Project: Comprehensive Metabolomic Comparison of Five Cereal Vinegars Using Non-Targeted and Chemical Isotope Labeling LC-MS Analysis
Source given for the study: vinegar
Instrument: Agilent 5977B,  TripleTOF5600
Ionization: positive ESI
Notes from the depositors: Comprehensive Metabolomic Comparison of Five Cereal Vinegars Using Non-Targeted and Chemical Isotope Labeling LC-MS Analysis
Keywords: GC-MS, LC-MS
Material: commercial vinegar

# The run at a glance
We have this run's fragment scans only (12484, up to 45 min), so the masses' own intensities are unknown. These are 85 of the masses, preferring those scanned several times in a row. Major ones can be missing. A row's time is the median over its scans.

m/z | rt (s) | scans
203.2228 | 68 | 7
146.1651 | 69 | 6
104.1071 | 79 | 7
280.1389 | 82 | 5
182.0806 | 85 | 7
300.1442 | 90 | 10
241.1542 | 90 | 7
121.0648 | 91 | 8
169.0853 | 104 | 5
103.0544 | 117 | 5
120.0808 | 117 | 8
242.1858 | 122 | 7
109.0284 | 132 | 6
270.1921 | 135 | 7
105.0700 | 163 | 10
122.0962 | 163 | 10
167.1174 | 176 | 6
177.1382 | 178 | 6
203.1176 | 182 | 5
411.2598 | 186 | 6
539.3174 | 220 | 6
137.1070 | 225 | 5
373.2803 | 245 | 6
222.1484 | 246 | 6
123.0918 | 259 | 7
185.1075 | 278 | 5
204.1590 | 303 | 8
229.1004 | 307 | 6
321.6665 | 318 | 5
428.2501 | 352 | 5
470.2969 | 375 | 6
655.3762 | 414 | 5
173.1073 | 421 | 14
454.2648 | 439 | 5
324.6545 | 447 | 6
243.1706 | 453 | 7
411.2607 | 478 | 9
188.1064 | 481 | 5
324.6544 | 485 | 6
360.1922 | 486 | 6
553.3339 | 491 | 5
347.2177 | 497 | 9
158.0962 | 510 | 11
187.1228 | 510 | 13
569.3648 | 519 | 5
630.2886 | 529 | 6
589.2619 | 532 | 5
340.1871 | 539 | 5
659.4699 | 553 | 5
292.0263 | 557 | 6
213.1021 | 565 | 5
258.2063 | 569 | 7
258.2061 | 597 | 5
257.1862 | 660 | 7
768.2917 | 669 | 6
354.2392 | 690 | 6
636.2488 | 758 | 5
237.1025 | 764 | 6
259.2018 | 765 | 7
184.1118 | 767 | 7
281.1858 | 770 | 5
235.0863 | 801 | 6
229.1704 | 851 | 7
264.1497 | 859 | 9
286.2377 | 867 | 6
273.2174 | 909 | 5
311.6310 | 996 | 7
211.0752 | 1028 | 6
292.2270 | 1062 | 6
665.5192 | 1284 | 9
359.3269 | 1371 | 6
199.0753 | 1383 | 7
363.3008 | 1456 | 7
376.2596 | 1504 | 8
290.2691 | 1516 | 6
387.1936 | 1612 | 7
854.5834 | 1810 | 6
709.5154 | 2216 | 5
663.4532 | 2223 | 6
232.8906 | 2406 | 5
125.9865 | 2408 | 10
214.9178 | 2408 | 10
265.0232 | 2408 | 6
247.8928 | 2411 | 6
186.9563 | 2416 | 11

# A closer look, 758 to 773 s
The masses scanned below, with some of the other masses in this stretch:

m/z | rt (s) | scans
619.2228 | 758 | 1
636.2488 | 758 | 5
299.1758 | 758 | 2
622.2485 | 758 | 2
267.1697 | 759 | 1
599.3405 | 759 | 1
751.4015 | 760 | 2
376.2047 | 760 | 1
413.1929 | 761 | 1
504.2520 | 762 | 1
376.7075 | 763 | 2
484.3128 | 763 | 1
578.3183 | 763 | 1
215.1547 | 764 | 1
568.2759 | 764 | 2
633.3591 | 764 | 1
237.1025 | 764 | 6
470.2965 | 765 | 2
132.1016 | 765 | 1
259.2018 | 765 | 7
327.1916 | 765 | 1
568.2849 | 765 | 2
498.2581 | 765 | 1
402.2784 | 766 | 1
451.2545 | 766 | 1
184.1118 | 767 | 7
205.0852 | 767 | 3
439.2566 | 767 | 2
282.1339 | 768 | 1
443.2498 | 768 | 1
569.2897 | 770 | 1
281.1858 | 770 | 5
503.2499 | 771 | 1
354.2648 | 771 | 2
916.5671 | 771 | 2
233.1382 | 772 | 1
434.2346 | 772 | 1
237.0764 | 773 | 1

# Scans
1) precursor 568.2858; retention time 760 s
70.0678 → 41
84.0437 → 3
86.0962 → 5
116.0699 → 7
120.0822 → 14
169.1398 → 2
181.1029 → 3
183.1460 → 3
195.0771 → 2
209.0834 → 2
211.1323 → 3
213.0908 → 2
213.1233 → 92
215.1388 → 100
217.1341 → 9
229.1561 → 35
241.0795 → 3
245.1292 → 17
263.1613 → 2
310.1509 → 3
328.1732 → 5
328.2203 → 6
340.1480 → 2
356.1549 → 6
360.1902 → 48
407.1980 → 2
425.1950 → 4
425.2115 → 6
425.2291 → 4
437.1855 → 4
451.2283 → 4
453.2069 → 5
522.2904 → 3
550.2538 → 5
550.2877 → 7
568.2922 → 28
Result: Small ions: 116.0699 C5H10NO2+, 86.0962 C5H12N+.

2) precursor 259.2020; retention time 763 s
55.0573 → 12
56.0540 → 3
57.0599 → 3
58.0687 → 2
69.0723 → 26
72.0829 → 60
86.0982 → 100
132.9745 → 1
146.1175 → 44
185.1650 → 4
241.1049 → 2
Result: Best ion formula, uncertain: C13H27N2O3+. A better scan would help confirm this. Some main peaks are unassigned, so the spectrum may be mixed.

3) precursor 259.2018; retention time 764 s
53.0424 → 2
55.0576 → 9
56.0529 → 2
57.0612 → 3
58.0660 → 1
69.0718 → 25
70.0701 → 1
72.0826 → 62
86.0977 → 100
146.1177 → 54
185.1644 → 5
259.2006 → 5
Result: C13H27N2O3+; most likely C13H26N2O3 as [M+H]+. No structure assigned. Confidence 0.99. Class: Carboxylic acids and derivatives.
Assigned peaks: 86.0977 = C5H12N+ loss of C8H15NO3 | 146.1177 = C7H16NO2+ loss of C6H11NO | 185.1644 = C10H21N2O+ loss of C3H6O2 | 259.2006 = C13H27N2O3+ precursor
Structure candidates for C13H26N2O3 [M+H]+, most likely first: CCOC(=O)C(NC(=O)C(N)C(C)CC)C(C)C (in silico) (0.17) | something else (0.83)

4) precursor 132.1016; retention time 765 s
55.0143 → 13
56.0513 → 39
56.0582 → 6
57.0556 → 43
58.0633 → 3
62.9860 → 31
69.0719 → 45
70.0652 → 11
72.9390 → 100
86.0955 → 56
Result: C6H14NO2+; most likely C6H13NO2 as [M+H]+. No structure assigned. Some main peaks are unassigned, so the spectrum may be mixed.

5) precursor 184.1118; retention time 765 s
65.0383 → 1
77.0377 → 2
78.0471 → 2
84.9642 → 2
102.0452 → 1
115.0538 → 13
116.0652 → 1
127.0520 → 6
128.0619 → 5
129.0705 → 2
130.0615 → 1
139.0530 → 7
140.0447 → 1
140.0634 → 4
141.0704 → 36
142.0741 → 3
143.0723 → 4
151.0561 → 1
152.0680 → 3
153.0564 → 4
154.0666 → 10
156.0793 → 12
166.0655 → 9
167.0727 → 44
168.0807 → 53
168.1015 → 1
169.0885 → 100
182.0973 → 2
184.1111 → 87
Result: C13H14N+; most likely C13H13N as [M+H]+. No structure assigned. Confidence 0.97. Class: Pyridines and derivatives.
Assigned peaks: 115.0538 = C9H7+ loss of C4H7N | 139.0530 = C11H7+ loss of C2H7N | 141.0704 = C11H9+ loss of C2H5N | 168.0807 = C12H10N+ loss of CH4 | 169.0885 = C12H11N+• | 184.1111 = C13H14N+ precursor

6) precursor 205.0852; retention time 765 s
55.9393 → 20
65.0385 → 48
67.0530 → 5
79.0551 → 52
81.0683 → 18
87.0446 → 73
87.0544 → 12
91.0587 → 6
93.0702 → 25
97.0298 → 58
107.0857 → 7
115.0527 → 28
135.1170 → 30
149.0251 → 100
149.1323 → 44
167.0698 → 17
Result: Best ion formula, uncertain: C12H13O3+. The call may need more than this one scan.

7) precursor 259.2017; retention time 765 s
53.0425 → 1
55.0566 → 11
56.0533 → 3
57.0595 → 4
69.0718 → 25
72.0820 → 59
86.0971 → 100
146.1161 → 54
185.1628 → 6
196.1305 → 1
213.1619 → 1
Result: C13H27N2O3+; most likely C13H26N2O3 as [M+H]+. No structure assigned. Confidence 0.86. Class: Carboxylic acids and derivatives. A better scan would help confirm this.
Assigned peaks: 72.0820 = C4H10N+ loss of C9H17NO3 | 86.0971 = C5H12N+ loss of C8H15NO3
Structure candidates for C13H26N2O3 [M+H]+, most likely first: CCC(C)C(NC(=O)C(N)CC(C)C)C(=O)OC (in silico) (0.09) | Leu-leu-ome, COC(=O)C(CC(C)C)NC(=O)C(N)CC(C)C (0.04) | something else (0.87)

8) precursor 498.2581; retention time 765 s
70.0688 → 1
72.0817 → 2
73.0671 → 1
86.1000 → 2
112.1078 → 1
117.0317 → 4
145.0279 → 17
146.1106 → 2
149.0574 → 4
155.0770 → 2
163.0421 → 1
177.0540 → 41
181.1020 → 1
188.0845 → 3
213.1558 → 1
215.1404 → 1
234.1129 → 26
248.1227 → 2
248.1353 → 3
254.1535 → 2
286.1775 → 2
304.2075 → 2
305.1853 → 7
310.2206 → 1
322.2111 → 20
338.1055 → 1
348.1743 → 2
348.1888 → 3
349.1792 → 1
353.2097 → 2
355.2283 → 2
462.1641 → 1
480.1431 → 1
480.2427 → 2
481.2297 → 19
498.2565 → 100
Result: [M+H]+ of C27H35N3O6: Di-feruloyl-spermidine, COc1cc(C=CC(=O)NCCCCNCCCNC(=O)C=Cc2ccc(O)c(OC)c2)ccc1O, or an isomer much like it. Confidence 0.94. Class: Phenols.
Assigned peaks: 72.0817 = C4H10N+ | 145.0279 = C9H5O2+ | 177.0540 = C10H9O3+ | 234.1129 = C13H16NO3+ | 248.1227 = C9H18N3O5+ | 254.1535 = C17H20NO+ | 304.2075 = C22H26N+ loss of C5H10N2O6 | 305.1853 = C17H25N2O3+ loss of C10H11NO3 | 322.2111 = C17H28N3O3+ loss of C10H8O3 | 355.2283 = C23H31O3+ loss of C4H5N3O3 | 498.2565 = C27H36N3O6+ precursor
Structure candidates for C27H35N3O6 [M+H]+, most likely first: Di-feruloyl-spermidine, COc1cc(C=CC(=O)NCCCCNCCCNC(=O)C=Cc2ccc(O)c(OC)c2)ccc1O (0.40) | COc1cc(C=CC(=O)NCCCN(CCCCN)C(=O)C=Cc2ccc(O)c(OC)c2)ccc1O (0.14) | COc1cc(C=CC(=O)NCCCCN(CCCN)C(=O)C=Cc2ccc(O)c(OC)c2)ccc1O (0.10) | something else (0.36)

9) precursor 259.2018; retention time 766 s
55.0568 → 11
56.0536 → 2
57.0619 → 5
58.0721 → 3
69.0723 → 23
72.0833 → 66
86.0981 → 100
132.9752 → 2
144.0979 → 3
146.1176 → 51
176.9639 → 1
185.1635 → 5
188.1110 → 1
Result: The ion is C13H27N2O3+. A better scan would help confirm this. Some main peaks are unassigned, so the spectrum may be mixed.

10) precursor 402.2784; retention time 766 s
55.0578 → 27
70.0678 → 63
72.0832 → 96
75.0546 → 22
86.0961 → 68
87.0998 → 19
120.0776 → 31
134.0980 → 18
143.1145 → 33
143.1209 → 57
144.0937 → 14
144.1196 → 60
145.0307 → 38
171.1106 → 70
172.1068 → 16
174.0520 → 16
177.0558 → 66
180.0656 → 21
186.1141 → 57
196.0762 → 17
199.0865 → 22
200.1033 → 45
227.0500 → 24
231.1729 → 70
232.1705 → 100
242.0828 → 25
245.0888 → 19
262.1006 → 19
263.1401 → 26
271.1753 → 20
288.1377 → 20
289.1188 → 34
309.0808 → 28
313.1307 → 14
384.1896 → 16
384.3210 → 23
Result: The ion is C19H37N4O5+. The selected precursor is its M+1 isotope peak.

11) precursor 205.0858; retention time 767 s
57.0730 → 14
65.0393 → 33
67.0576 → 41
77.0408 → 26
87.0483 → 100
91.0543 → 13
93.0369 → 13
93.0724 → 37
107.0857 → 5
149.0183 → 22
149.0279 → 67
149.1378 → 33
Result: Small ions: 91.0543 C7H7+, 65.0393 C5H5+.

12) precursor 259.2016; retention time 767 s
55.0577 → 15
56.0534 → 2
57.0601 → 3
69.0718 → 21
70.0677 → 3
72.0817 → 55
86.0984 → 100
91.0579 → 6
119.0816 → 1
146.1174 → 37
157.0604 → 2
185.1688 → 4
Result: The ion is C13H27N2O3+. A better scan would help confirm this. Some main peaks are unassigned, so the spectrum may be mixed.

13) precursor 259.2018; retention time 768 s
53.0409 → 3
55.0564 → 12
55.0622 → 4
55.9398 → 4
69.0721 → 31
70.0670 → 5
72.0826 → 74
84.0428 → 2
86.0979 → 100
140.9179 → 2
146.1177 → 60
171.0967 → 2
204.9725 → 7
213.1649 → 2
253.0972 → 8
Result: The ion is C13H27N2O3+. A better scan would help confirm this. Some main peaks are unassigned, so the spectrum may be mixed.

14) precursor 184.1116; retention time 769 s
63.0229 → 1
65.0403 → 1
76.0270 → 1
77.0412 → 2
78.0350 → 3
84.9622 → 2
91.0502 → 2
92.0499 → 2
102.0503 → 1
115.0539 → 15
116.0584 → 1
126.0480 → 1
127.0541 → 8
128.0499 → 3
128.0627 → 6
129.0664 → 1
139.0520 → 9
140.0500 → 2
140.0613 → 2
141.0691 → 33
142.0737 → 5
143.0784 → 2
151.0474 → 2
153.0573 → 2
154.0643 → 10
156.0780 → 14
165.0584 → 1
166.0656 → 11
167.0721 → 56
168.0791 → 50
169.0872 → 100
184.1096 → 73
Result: Small ions: 127.0541 C10H7+, 115.0539 C9H7+.

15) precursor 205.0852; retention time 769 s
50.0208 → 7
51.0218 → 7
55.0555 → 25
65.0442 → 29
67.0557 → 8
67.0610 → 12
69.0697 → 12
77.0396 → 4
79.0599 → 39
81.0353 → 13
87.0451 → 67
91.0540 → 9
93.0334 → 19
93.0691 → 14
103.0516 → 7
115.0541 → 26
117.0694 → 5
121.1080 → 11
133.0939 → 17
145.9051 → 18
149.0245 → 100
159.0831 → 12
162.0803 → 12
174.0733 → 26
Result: Best ion formula, uncertain: C12H13O3+. Confidence 0.55.
Assigned peaks: 51.0218 = C4H3+ loss of C8H10O3 | 69.0697 = C5H9+ loss of C7H4O3 | 77.0396 = C6H5+ loss of C6H8O3 | 87.0451 = C4H7O2+ loss of C8H6O | 91.0540 = C7H7+ loss of C5H6O3 | 93.0334 = C6H5O+ loss of C6H8O2 | 93.0691 = C7H9+ loss of C5H4O3 | 115.0541 = C9H7+ loss of C3H6O3 | 117.0694 = C9H9+ loss of C3H4O3 | 149.0245 = C8H5O3+ loss of C4H8

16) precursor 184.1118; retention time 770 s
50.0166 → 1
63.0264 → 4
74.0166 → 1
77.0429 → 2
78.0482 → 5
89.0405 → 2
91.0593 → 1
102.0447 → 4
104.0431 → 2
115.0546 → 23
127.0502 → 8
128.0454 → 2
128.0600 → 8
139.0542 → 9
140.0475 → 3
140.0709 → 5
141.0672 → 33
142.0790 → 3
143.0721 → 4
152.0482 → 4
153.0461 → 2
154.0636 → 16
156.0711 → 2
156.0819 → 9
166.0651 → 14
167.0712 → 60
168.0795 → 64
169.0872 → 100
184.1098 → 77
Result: Small ions: 156.0819 C11H10N+, 115.0546 C9H7+.

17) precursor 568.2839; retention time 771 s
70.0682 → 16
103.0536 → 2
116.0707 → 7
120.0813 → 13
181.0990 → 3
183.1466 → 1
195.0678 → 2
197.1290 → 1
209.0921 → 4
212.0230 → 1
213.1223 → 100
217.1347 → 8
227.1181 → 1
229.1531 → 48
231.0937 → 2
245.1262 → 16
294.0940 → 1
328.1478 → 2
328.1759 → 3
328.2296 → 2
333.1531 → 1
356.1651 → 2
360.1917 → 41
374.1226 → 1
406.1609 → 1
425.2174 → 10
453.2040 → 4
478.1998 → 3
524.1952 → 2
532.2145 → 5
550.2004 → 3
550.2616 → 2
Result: Small ions: 120.0813 C8H10N+, 116.0707 C5H10NO2+.

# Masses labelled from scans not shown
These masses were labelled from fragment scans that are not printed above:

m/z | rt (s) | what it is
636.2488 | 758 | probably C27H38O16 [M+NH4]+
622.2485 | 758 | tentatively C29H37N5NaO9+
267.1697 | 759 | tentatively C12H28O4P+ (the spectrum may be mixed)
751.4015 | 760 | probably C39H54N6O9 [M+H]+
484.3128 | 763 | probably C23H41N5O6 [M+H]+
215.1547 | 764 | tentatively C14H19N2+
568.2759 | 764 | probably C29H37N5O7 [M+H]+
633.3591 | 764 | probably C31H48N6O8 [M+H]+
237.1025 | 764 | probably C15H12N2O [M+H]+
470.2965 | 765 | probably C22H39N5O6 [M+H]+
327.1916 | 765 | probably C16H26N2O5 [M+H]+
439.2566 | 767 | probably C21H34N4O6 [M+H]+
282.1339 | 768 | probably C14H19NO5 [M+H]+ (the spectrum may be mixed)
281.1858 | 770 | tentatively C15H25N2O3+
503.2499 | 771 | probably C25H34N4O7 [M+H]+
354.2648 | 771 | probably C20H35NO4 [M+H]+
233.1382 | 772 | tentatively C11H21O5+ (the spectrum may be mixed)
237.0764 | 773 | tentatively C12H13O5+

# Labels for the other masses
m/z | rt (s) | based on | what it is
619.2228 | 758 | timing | probably [M+H]+ of the molecule that gives 636.2488 (C27H38O16)
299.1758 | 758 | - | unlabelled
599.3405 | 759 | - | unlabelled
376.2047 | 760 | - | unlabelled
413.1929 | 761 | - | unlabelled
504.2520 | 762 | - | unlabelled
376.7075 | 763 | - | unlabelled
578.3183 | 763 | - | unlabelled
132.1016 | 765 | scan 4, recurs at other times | probably C6H13NO2 [M+H]+ (the spectrum may be mixed) (perhaps background, or a peak's tail)
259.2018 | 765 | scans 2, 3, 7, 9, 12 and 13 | probably C13H26N2O3 [M+H]+
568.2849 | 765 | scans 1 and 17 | unlabelled
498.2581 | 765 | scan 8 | Di-feruloyl-spermidine or an isomer, C27H35N3O6 [M+H]+
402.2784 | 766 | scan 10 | perhaps an isotope peak of C19H37N4O5+
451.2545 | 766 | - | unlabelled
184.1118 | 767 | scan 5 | probably C13H13N [M+H]+
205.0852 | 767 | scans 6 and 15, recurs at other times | tentatively C12H13O3+ (perhaps background, or a peak's tail)
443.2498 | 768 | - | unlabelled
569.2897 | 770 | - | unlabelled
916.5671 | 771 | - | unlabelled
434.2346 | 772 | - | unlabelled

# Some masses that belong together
- At 758 s, 2 masses probably come from one molecule, C27H38O16: 636.2488 [M+NH4]+ and 619.2228 [M+H]+.